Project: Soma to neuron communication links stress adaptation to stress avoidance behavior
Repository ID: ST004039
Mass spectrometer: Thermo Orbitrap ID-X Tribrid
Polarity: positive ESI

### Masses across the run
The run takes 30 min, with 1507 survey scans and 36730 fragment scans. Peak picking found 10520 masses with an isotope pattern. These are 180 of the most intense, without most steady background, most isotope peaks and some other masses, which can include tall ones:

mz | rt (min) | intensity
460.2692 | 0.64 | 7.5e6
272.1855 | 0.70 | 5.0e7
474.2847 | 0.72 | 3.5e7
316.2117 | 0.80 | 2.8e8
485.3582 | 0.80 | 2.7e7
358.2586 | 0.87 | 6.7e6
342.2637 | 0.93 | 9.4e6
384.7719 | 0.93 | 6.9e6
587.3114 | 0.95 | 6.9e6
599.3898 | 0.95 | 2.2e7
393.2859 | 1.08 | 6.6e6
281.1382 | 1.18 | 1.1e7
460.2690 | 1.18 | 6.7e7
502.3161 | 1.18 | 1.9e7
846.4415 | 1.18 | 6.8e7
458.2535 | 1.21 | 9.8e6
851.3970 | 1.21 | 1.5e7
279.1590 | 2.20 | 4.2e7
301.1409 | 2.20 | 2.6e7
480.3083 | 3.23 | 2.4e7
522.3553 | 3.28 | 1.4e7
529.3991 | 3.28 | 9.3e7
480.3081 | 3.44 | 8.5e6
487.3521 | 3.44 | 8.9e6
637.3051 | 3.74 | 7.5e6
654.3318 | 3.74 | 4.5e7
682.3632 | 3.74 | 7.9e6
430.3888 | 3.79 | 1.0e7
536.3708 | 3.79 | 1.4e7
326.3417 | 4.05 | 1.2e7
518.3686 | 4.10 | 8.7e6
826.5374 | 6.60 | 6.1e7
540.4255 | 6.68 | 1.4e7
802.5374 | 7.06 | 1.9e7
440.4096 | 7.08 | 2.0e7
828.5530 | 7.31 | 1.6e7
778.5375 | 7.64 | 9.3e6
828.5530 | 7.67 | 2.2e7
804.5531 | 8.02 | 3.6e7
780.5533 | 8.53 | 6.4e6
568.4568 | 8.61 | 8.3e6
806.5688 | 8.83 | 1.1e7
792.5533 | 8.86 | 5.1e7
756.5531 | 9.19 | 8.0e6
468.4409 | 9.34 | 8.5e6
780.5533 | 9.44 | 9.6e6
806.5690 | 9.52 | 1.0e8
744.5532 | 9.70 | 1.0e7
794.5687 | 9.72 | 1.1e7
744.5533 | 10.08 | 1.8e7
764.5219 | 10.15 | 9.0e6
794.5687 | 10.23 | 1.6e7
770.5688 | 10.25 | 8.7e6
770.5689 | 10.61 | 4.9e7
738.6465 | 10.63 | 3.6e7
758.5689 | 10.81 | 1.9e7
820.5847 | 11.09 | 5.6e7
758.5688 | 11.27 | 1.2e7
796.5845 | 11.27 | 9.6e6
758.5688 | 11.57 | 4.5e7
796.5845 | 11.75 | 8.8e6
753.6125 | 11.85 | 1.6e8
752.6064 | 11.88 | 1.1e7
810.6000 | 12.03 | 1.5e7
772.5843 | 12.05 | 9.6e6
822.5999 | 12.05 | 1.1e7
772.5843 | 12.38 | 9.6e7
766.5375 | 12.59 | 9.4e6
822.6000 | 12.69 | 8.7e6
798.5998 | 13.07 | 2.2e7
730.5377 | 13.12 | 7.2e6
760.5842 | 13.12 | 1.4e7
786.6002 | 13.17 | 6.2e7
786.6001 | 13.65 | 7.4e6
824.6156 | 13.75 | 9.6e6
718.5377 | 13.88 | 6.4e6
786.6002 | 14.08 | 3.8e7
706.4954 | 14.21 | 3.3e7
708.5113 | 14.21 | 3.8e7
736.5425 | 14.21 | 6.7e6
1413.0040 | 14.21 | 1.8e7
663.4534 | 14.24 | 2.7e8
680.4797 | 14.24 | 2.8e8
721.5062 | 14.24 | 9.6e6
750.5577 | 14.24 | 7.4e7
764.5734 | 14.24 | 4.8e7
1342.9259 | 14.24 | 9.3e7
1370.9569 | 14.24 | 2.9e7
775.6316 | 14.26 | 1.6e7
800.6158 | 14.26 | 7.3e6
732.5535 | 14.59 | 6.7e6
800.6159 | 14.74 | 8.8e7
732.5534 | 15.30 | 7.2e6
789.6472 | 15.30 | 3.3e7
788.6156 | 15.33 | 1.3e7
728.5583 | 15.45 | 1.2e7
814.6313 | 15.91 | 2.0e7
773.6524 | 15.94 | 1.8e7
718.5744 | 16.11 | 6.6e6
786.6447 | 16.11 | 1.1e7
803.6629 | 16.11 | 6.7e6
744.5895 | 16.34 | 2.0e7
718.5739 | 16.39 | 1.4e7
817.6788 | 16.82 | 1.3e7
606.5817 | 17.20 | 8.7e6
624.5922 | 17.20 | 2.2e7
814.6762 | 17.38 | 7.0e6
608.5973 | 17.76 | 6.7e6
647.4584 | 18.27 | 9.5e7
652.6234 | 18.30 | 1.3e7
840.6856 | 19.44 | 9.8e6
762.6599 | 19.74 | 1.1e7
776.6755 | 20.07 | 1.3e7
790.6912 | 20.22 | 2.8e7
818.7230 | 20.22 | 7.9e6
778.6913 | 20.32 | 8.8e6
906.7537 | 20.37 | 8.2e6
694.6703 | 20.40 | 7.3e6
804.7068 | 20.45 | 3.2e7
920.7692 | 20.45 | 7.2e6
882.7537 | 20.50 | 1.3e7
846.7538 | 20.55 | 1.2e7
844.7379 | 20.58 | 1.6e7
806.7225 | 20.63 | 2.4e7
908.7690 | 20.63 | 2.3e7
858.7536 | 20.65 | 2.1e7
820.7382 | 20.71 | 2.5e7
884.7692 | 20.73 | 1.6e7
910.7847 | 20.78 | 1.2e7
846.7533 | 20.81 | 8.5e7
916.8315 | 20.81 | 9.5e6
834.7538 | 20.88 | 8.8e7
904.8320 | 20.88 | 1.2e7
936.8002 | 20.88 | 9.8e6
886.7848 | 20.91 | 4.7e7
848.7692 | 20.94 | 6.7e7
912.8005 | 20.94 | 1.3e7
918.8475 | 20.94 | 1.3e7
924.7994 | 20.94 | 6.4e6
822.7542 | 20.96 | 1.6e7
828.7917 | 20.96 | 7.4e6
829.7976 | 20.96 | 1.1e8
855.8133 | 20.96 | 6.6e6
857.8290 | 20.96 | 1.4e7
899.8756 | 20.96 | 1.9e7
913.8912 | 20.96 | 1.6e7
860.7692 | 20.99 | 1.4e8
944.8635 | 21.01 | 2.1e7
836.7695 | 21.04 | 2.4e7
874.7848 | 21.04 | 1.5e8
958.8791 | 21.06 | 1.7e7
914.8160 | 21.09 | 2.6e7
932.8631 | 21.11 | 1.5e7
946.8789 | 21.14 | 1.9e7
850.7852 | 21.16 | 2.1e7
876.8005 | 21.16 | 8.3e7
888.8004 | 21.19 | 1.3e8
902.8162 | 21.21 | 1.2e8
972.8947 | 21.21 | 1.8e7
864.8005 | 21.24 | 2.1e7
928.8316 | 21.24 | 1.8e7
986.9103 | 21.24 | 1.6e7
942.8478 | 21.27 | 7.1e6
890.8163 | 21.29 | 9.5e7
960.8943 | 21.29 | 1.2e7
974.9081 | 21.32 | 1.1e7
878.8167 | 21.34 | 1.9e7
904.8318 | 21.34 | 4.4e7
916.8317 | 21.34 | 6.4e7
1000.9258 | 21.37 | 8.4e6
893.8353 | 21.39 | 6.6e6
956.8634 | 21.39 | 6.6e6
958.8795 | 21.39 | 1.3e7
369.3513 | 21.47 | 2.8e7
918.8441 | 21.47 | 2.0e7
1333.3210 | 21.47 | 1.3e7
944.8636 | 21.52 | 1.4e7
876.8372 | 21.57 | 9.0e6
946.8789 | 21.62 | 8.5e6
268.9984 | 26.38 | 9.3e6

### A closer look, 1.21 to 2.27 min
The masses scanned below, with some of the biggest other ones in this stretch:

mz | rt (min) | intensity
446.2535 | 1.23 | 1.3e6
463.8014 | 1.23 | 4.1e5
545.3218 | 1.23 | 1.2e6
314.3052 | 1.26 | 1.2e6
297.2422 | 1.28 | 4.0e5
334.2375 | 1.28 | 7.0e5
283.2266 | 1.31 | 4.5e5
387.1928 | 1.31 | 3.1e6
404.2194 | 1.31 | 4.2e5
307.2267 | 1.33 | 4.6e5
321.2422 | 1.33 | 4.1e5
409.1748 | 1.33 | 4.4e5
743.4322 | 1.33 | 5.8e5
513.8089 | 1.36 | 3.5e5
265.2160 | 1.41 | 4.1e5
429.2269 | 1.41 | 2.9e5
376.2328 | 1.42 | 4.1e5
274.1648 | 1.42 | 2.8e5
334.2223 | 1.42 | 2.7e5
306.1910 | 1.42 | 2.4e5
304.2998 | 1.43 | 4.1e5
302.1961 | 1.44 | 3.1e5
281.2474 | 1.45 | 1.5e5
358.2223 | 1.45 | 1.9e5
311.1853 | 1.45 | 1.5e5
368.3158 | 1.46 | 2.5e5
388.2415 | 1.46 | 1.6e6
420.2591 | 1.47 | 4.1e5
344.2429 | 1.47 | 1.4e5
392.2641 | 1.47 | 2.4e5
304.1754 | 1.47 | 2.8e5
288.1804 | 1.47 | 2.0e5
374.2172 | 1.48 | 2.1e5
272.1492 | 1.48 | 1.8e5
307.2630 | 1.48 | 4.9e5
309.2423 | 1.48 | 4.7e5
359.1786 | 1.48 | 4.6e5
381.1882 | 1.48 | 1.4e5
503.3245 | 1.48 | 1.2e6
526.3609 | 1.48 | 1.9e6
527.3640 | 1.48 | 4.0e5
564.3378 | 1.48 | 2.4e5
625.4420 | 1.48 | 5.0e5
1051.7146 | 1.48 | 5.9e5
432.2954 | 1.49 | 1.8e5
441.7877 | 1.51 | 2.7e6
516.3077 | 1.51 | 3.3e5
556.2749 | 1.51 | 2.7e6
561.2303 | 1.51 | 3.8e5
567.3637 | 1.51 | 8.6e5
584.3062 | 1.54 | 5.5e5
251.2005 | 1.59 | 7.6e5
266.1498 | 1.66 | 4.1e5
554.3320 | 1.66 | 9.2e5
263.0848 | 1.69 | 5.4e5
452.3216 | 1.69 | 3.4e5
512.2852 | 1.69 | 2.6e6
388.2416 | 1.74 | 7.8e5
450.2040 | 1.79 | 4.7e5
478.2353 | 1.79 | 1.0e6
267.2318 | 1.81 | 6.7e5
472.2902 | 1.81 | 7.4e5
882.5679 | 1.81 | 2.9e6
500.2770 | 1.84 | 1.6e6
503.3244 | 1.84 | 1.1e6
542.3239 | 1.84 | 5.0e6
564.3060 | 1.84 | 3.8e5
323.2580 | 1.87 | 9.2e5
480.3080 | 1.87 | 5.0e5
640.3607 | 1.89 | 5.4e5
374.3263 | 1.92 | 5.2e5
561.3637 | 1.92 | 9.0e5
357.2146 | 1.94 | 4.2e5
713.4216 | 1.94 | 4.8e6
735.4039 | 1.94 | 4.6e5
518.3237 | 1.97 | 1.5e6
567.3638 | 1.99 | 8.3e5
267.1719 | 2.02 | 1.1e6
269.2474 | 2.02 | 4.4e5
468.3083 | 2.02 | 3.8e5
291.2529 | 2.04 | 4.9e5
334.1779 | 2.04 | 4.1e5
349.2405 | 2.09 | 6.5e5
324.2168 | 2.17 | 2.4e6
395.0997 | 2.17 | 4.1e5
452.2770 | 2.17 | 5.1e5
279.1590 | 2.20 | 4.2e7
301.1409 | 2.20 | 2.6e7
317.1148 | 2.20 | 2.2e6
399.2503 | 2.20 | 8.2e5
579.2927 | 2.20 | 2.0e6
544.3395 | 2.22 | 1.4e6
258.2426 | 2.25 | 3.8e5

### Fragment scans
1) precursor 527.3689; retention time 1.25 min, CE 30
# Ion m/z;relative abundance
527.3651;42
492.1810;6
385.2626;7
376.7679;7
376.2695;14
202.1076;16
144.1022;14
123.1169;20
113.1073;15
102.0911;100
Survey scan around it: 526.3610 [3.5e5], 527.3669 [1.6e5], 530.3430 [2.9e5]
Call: Ion formula probably C28H51N2O7+. Confidence 0.78.

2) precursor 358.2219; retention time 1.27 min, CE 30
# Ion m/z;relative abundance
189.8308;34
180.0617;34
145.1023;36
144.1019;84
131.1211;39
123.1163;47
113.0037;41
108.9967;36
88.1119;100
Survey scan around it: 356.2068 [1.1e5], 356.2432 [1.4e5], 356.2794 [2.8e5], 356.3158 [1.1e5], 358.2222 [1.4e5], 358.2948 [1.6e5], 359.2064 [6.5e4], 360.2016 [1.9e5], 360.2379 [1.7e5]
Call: Ion formula probably C18H32NO6+. Confidence 0.87. Likely class: Fatty Acyls. A better scan would help confirm this. The spectrum may be mixed.

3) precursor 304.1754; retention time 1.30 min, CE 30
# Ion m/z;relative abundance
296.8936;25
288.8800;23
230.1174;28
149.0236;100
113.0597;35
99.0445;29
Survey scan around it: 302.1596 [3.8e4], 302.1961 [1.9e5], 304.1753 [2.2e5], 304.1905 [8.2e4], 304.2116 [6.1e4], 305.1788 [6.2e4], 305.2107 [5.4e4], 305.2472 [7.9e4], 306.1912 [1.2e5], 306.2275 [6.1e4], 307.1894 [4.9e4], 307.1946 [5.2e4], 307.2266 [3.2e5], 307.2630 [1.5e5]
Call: Ion formula probably C14H26NO6+. A better scan would help confirm this. Confidence 0.83.

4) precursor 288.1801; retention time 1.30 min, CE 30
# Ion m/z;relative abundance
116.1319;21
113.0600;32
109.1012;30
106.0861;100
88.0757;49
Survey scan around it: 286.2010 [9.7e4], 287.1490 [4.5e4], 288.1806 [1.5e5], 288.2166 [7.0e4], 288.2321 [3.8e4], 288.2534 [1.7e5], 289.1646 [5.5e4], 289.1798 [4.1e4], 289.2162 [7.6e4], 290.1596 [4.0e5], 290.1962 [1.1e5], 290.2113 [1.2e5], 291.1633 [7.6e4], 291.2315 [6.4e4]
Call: Ion formula probably C14H26NO5+. Confidence 0.72. The spectrum may be mixed.

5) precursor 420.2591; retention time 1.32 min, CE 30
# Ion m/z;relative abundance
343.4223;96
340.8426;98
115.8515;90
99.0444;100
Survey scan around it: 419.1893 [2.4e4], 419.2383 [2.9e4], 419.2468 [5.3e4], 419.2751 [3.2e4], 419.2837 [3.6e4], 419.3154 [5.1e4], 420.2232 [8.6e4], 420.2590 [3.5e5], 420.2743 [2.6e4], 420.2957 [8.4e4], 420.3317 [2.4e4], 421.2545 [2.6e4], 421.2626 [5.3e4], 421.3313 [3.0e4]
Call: Ion formula probably C20H38NO8+. A better scan would help confirm this. Some main peaks are unassigned, so the spectrum may be mixed.

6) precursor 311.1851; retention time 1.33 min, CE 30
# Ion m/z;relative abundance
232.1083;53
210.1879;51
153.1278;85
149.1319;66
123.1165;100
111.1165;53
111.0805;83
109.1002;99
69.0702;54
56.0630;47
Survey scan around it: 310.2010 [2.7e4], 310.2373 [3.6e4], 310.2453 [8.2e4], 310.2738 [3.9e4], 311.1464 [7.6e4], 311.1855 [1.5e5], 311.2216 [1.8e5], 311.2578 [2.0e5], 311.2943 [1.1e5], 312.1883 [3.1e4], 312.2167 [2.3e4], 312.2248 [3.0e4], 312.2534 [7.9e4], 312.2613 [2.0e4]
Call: Mass differences fit C6H10O5 to 149.1319. Ion formula probably C17H27O5+. Confidence 0.59. The spectrum may be mixed.
Possible structures for C17H26O5 [M+H]+ (probability): 6-methyldec-5-en-5-yloxyperoxyperoxybenzene, CCCCC(C)=C(CCCC)OOOOOc1ccccc1: 10% | not listed: 90%

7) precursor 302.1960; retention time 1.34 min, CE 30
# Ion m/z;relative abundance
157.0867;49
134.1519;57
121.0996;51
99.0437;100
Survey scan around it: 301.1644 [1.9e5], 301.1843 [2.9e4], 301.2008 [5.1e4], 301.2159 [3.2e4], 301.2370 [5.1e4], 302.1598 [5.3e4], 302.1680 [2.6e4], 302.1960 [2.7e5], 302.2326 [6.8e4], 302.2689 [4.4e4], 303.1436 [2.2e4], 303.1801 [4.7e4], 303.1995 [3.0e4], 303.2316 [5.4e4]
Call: Ion formula probably C15H28NO5+.

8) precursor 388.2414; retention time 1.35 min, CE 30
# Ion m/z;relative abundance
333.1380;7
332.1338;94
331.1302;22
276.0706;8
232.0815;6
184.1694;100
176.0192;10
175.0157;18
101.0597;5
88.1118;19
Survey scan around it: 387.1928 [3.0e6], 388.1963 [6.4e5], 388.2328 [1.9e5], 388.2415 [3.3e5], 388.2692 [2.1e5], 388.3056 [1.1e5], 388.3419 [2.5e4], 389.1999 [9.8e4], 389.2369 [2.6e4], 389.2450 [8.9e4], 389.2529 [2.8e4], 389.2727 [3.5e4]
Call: Fragments with one fitting formula: 101.0597 C5H9O2+, 88.1118 C5H14N+. Formula: undetermined. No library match. The spectrum may be mixed.

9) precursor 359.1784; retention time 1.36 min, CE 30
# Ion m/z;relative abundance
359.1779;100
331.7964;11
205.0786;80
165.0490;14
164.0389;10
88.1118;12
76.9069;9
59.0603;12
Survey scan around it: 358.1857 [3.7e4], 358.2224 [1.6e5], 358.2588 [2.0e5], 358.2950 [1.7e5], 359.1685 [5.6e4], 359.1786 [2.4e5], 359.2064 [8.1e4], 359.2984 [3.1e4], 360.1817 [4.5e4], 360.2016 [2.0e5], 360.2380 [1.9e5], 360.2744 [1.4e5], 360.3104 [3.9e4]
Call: Fragments with one fitting formula: 88.1118 C5H14N+, 59.0603 C2H7N2+. Candidate ion formulas, none certain: C20H27N2O2S+, score 0.24. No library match. The spectrum may be mixed.

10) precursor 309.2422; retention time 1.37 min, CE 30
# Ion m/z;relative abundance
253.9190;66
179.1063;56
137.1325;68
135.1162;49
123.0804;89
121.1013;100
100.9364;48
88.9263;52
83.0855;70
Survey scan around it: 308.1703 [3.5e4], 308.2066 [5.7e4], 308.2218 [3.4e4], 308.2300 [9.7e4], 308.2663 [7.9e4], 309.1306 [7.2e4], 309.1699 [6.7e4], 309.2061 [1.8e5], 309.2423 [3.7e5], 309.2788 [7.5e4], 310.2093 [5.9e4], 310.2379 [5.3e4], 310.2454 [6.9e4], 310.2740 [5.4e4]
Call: Ion formula probably C19H33O3+. Confidence 0.76. The spectrum may be mixed.

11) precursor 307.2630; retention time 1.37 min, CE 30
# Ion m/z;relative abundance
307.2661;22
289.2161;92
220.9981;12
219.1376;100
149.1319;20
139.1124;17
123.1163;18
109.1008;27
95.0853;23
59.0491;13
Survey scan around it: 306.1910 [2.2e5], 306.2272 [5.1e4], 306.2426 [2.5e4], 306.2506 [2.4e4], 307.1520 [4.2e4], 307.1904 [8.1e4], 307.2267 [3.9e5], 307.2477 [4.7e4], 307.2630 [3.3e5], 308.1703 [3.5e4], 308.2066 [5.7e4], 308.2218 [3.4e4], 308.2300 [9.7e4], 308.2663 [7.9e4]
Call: Composition C20H35O2+; not identified further. A better scan would help confirm this. Some main peaks are unassigned, so the spectrum may be mixed. The spectrum may be mixed.

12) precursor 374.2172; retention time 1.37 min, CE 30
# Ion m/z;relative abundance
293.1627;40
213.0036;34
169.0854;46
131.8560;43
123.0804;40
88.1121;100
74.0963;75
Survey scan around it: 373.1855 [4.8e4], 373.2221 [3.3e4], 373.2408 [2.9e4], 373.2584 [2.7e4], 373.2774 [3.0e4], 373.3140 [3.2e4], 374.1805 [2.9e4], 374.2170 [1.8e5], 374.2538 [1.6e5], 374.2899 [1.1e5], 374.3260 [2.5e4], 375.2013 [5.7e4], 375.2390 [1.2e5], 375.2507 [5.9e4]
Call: Ion formula probably C18H32NO7+. Confidence 0.57. The spectrum may be mixed.

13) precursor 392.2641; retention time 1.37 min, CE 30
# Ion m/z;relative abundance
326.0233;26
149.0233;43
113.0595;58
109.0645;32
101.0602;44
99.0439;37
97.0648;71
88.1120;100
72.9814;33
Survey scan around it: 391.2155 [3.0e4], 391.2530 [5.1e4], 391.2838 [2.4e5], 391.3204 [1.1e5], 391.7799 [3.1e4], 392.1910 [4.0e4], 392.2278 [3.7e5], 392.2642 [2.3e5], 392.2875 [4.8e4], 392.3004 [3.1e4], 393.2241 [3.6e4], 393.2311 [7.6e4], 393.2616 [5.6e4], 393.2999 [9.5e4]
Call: Ion formula probably C19H38NO7+. Confidence 0.61. The spectrum may be mixed.

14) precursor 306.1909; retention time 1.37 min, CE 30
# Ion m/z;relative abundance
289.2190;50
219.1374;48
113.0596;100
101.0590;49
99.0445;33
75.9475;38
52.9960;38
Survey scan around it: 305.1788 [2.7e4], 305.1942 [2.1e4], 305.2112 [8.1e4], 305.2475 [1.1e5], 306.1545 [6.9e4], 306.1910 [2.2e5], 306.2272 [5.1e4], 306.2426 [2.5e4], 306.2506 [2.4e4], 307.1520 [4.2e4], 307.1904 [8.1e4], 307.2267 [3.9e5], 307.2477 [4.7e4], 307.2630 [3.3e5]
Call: Ion formula probably C14H28NO6+. Confidence 0.63.

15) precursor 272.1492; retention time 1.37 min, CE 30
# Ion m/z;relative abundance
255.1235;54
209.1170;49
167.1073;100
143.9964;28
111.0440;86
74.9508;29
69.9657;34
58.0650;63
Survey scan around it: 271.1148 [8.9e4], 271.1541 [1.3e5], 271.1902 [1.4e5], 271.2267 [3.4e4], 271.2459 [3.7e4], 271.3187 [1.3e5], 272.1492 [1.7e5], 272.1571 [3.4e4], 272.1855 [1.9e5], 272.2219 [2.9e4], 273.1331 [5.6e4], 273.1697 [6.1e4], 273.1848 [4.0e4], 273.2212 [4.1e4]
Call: Mass differences fit NH3 to 255.1235. Ion formula probably C13H22NO5+. Confidence 0.71. The spectrum may be mixed.

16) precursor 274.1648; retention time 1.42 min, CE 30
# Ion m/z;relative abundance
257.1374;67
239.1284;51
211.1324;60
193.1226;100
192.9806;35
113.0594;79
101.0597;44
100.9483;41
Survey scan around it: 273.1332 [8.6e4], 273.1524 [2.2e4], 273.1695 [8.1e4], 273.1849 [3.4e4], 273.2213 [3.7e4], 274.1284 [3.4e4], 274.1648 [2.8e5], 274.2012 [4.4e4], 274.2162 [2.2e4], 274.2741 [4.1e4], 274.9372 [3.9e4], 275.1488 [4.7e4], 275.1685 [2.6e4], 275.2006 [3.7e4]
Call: Ion C13H24NO5+, likely [M+NH4]+ of C13H20O5; structure open. Confidence 0.93.

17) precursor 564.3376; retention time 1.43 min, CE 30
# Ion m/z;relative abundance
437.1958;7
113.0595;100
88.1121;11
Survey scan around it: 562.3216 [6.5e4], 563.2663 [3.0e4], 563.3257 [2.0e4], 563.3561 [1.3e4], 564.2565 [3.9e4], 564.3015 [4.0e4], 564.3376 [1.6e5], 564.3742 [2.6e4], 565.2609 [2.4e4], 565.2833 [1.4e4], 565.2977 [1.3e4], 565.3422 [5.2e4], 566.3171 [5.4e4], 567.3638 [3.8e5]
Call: Ion formula probably C27H50NO11+. A better scan would help confirm this. Confidence 0.88.

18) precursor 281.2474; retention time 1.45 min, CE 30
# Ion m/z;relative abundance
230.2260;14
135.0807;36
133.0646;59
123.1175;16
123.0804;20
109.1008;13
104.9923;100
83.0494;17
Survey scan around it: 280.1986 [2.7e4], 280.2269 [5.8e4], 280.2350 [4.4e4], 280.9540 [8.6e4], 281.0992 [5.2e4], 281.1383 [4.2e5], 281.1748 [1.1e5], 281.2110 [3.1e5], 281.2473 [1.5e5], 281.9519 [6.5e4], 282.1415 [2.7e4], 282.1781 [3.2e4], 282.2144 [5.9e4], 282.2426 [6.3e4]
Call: Fragments with one fitting formula: 123.0804 C8H11O+, 109.1008 C8H13+, 83.0494 C5H7O+. Formula: undetermined. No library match. The spectrum may be mixed.

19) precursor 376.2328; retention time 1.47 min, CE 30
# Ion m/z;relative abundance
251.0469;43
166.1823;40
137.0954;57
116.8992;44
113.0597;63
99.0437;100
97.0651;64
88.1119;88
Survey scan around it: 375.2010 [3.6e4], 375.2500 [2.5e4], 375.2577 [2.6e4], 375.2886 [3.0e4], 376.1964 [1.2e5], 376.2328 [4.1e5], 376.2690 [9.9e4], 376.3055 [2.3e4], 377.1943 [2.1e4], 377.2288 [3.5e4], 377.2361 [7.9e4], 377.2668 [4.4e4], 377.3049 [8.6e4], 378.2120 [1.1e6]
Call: Ion formula probably C18H34NO7+. Confidence 0.73.

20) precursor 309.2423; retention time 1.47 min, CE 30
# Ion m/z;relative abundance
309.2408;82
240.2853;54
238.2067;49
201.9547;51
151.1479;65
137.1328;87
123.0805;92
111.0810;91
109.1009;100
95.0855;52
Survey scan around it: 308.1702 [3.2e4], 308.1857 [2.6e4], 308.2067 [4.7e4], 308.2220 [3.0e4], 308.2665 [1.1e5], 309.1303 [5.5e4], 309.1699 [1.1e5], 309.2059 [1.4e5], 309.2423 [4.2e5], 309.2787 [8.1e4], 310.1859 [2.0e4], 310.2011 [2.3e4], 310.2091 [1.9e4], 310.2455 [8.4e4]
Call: Ion formula probably C19H33O3+. Possibly formed in the source. Confidence 0.87.

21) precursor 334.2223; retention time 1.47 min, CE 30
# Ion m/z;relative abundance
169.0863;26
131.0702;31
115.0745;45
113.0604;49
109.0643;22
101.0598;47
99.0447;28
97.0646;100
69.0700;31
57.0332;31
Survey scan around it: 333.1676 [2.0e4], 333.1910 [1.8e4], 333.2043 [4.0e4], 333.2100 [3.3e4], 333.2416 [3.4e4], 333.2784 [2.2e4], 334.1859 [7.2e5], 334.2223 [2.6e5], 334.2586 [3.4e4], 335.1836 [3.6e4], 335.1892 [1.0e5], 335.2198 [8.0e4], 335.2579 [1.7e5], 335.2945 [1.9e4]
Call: Ion C16H32NO6+, likely [M+NH4]+ of C16H28O6; structure open. Confidence 0.74. The spectrum may be mixed.

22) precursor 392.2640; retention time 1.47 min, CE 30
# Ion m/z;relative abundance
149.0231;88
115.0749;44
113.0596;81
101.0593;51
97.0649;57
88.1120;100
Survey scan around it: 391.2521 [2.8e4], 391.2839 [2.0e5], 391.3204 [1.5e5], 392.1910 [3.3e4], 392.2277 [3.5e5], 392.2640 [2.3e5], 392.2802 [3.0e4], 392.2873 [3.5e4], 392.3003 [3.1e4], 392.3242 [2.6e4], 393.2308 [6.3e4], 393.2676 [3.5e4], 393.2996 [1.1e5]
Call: Ion formula probably C19H38NO7+. Confidence 0.51. The spectrum may be mixed.

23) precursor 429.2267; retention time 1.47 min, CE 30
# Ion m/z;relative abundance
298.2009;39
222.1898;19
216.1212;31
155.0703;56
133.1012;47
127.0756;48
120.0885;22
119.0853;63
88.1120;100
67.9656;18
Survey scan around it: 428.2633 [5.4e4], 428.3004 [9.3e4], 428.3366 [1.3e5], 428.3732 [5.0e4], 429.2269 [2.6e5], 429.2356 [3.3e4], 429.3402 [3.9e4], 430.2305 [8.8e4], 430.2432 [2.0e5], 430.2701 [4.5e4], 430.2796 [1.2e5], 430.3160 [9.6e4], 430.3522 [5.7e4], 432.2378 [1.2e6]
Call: Ion formula probably C25H33O6+. A better scan would help confirm this. Some main peaks are unassigned, so the spectrum may be mixed. The spectrum may be mixed.

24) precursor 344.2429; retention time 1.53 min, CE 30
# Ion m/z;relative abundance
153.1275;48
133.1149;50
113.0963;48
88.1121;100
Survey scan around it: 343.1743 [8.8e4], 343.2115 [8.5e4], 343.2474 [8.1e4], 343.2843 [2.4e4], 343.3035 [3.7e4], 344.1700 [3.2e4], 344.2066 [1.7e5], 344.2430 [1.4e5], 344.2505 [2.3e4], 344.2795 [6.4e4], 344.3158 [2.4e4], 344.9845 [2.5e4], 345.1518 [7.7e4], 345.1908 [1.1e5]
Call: Composition C18H34NO5+; not identified further. Confidence 0.91.

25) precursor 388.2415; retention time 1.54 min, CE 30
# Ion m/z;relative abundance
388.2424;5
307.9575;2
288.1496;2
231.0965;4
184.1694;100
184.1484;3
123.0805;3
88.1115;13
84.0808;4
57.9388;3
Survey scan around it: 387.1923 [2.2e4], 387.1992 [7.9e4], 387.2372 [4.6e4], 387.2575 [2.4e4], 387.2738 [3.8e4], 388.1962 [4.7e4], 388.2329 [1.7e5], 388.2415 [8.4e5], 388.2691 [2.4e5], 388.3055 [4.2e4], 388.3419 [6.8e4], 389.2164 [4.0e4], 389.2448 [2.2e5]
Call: Fragments with one fitting formula: 88.1115 C5H14N+. Candidate ion formulas, none certain: C22H34N3OS+, score 0.90. If right, neutral C22H33N3OS, [M+H]+. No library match.

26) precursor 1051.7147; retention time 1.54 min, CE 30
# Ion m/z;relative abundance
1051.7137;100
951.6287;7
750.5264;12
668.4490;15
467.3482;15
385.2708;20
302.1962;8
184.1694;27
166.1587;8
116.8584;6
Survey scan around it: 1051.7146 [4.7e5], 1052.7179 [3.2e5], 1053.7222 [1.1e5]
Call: Fragments with one fitting formula: 166.1587 C11H20N+. Formula: undetermined. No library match.

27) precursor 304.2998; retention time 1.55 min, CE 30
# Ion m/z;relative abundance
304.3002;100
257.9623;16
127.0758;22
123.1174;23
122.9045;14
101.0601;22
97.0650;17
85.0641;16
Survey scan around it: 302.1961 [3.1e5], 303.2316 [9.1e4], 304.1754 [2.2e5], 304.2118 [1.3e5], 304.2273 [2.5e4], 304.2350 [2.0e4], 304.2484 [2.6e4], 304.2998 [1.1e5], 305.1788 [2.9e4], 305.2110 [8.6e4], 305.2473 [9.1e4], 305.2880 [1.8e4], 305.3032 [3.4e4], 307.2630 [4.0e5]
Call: Composition C21H38N+; not identified further. A better scan would help confirm this. The spectrum may be mixed.

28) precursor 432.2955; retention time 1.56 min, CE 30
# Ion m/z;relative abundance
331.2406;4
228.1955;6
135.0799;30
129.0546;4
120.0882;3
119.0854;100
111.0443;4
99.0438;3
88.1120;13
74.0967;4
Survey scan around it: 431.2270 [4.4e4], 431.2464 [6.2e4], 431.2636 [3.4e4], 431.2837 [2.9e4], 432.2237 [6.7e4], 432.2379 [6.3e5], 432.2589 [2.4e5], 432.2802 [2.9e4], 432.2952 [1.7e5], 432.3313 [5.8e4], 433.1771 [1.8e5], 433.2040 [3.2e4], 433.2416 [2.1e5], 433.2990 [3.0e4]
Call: Fragments with one fitting formula: 135.0799 C9H11O+, 119.0854 C9H11+, 88.1120 C5H14N+. Candidate ion formulas, none certain: C22H42NO7+, score 0.91. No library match. The spectrum may be mixed.

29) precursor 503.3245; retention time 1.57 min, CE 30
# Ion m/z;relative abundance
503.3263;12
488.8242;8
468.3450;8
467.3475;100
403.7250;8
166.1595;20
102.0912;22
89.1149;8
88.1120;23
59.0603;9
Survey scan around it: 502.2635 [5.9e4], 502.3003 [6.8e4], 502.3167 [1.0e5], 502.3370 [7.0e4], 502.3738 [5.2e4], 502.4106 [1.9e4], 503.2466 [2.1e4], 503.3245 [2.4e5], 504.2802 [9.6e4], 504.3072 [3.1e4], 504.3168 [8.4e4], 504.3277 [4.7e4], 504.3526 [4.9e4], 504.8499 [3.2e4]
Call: Mass differences fit HCl to 467.3475. Fragments with one fitting formula: 102.0912 C5H12NO+, 88.1120 C5H14N+, 59.0603 C2H7N2+. Candidate ion formulas, none certain: C26H48ClN2O5+, score 0.09. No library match.

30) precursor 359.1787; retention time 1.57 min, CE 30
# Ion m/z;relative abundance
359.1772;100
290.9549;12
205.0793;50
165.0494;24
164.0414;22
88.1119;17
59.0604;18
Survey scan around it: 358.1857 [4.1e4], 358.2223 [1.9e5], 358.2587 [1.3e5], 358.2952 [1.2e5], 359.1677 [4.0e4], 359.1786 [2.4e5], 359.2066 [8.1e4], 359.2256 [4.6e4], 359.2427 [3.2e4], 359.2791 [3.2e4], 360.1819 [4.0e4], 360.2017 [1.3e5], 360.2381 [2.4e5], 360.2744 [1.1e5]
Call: Fragments with one fitting formula: 88.1119 C5H14N+, 59.0604 C2H7N2+. Formula: undetermined. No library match. The spectrum may be mixed.

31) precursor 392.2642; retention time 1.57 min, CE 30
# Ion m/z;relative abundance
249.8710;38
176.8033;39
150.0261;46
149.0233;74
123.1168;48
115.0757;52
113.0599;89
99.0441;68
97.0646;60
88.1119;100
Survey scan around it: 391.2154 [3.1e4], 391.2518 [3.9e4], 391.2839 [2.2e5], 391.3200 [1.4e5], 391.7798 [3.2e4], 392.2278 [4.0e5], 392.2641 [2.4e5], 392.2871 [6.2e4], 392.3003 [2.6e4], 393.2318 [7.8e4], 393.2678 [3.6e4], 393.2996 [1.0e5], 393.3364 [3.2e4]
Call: Ion formula probably C19H38NO7+. Confidence 0.51. The spectrum may be mixed.

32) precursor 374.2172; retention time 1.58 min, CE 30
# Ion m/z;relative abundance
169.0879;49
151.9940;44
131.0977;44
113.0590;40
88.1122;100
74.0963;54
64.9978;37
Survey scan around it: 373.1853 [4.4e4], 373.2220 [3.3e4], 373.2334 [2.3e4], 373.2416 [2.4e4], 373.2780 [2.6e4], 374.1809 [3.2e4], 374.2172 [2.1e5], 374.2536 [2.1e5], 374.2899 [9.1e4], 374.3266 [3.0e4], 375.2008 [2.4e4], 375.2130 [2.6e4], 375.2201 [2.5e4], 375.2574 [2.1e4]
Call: Ion formula probably C18H32NO7+. A better scan would help confirm this. Confidence 0.83. The spectrum may be mixed.

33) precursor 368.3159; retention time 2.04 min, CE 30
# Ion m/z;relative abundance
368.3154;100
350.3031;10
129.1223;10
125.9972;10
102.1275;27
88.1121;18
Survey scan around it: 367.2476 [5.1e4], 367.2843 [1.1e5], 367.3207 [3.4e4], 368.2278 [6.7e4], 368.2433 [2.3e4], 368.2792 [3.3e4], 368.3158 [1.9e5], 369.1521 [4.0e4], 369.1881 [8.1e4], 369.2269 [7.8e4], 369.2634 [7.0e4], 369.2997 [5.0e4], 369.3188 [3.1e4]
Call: Composition C22H42NO3+; not identified further. Confidence 0.95.

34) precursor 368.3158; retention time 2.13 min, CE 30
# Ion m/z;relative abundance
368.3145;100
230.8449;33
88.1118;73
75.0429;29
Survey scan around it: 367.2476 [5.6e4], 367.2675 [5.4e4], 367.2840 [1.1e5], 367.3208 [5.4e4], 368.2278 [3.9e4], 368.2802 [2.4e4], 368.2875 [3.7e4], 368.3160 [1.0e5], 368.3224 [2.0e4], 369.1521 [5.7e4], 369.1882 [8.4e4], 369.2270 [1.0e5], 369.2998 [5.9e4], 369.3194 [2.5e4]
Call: Ion formula probably C22H42NO3+. Confidence 0.72. The spectrum may be mixed.

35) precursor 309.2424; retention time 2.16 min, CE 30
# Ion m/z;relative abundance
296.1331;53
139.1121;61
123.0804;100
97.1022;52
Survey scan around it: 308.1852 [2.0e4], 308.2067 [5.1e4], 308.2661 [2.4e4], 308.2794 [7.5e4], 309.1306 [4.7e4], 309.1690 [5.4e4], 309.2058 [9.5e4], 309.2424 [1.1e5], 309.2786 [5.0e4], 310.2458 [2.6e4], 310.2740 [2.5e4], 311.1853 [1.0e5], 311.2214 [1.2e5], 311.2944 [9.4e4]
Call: Ion formula probably C19H33O3+. Confidence 0.72. The spectrum may be mixed.
Possible structures for C19H32O3 [M+H]+ (probability): 3-Methyl-5-propyl-2-furanundecanoic acid, CCCc1cc(C)c(CCCCCCCCCCC(=O)O)o1: 17% | not listed: 83%

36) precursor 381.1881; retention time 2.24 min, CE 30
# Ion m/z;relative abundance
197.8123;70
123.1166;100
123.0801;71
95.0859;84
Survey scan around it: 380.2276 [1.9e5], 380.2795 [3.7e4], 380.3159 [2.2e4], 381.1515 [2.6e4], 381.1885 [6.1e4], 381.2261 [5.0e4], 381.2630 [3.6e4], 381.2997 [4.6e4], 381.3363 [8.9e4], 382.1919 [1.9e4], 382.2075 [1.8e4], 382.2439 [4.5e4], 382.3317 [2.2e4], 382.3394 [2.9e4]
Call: Ion formula probably C18H30NaO7+. Another ion of the same compound would help confirm this. Confidence 0.80. The spectrum may be mixed.

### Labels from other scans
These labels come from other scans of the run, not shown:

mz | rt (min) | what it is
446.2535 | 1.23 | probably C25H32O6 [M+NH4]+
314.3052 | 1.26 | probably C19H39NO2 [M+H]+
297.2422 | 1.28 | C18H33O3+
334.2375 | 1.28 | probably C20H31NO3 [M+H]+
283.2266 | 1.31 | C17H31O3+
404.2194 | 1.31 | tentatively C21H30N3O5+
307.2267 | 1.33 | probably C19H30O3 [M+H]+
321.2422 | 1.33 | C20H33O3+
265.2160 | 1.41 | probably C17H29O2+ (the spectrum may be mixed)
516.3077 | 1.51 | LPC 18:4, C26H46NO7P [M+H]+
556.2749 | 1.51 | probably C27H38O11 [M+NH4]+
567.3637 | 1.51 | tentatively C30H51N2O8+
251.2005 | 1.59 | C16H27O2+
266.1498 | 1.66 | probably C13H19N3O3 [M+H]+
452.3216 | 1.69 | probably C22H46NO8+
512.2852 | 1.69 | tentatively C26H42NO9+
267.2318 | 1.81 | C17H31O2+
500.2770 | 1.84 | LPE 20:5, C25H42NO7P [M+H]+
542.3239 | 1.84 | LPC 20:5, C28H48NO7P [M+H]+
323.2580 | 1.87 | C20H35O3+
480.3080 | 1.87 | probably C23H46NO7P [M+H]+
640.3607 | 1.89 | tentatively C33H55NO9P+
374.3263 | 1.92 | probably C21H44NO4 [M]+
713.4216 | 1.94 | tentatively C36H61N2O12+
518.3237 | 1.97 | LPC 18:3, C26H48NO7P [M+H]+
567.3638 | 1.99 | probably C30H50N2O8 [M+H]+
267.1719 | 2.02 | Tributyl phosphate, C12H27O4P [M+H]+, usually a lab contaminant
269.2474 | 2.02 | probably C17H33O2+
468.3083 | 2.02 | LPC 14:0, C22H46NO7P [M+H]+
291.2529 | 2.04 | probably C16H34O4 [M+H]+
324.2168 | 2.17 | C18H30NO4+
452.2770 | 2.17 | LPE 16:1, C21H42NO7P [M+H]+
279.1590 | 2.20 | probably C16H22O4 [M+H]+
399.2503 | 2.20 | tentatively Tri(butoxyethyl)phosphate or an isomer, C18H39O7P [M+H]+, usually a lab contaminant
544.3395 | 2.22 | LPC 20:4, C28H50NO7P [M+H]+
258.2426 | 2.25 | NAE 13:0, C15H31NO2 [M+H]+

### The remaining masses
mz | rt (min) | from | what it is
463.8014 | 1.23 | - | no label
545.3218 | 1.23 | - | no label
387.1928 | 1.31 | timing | probably [M+H]+ of the molecule that gives 404.2194 (tentatively C21H26N2O5)
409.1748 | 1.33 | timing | probably [M+Na]+ of the molecule that gives 404.2194 (tentatively C21H26N2O5)
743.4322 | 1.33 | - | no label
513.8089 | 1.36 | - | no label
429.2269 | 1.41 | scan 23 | tentatively C25H33O6+ (the spectrum may be mixed)
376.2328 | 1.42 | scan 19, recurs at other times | tentatively C18H34NO7+ (perhaps background, or a peak's tail)
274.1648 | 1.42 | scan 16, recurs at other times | probably C13H20O5 [M+NH4]+ (perhaps background, or a peak's tail)
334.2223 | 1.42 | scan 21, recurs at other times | probably C16H28O6 [M+NH4]+ (the spectrum may be mixed) (perhaps background, or a peak's tail)
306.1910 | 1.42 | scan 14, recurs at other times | tentatively C14H28NO6+ (perhaps background, or a peak's tail)
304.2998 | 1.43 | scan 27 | probably C21H38N+ (the spectrum may be mixed)
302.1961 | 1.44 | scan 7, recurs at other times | tentatively C15H28NO5+ (perhaps background, or a peak's tail)
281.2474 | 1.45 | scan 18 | no label
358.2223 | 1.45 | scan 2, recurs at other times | tentatively C18H32NO6+ (the spectrum may be mixed) (perhaps background, or a peak's tail)
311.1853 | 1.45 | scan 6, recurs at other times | tentatively C17H27O5+ (the spectrum may be mixed) (perhaps background, or a peak's tail)
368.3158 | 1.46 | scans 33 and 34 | C22H42NO3+
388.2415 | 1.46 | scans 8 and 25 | no label
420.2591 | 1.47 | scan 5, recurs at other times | tentatively C20H38NO8+ (the spectrum may be mixed) (perhaps background, or a peak's tail)
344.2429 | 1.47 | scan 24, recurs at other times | C18H34NO5+ (perhaps background, or a peak's tail)
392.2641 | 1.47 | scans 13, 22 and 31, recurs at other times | tentatively C19H38NO7+ (the spectrum may be mixed) (perhaps background, or a peak's tail)
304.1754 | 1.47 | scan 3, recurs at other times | tentatively C14H26NO6+ (perhaps background, or a peak's tail)
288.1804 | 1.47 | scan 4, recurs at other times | tentatively C14H26NO5+ (the spectrum may be mixed) (perhaps background, or a peak's tail)
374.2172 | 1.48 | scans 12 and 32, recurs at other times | tentatively C18H32NO7+ (the spectrum may be mixed) (perhaps background, or a peak's tail)
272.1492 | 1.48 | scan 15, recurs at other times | tentatively C13H22NO5+ (the spectrum may be mixed) (perhaps background, or a peak's tail)
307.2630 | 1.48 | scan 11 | probably C20H35O2+ (the spectrum may be mixed)
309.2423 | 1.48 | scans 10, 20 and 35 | tentatively C19H33O3+ (the spectrum may be mixed)
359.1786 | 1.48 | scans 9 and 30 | no label
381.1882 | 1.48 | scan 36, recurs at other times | tentatively C18H30NaO7+ (the spectrum may be mixed) (perhaps background, or a peak's tail)
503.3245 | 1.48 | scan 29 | no label
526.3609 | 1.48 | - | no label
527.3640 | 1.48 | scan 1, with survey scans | probably an isotope peak of 526.3609, and not the ion that its scan alone suggests
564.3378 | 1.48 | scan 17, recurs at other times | tentatively C27H50NO11+ (perhaps background, or a peak's tail)
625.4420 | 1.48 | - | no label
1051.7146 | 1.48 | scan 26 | no label
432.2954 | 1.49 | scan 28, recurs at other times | no label (perhaps background, or a peak's tail)
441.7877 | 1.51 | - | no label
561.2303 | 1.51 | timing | probably [M+Na]+ of the molecule that gives 556.2749 (C27H38O11)
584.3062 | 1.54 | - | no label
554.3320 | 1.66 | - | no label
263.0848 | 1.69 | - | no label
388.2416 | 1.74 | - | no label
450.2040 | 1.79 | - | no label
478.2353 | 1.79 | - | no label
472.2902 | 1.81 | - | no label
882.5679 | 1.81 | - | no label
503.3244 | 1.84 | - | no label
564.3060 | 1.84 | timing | probably [M+Na]+ of the molecule that gives 542.3239 (LPC 20:5)
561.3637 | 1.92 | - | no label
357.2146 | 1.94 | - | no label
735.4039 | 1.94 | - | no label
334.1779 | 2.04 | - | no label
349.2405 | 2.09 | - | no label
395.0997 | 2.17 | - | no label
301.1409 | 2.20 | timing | probably [M+Na]+ of the molecule that gives 279.1590 (C16H22O4)
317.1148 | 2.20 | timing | probably [M+K]+ of the molecule that gives 279.1590 (C16H22O4)
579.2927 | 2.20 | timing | probably [2M+Na]+ of the molecule that gives 279.1590 (C16H22O4)

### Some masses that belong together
- At 1.31 min, 3 masses probably come from one molecule, C21H26N2O5: 404.2194 [M+NH4]+, 387.1928 [M+H]+ and 409.1748 [M+Na]+.
- At 1.51 min, 2 masses probably come from one molecule, C27H38O11: 556.2749 [M+NH4]+ and 561.2303 [M+Na]+.
- At 1.84 min, 2 masses probably come from one molecule, LPC 20:5 (C28H48NO7P): 542.3239 [M+H]+ and 564.3060 [M+Na]+.
- At 2.20 min, 4 masses probably come from one molecule, C16H22O4: 279.1590 [M+H]+, 301.1409 [M+Na]+, 317.1148 [M+K]+ and 579.2927 [2M+Na]+.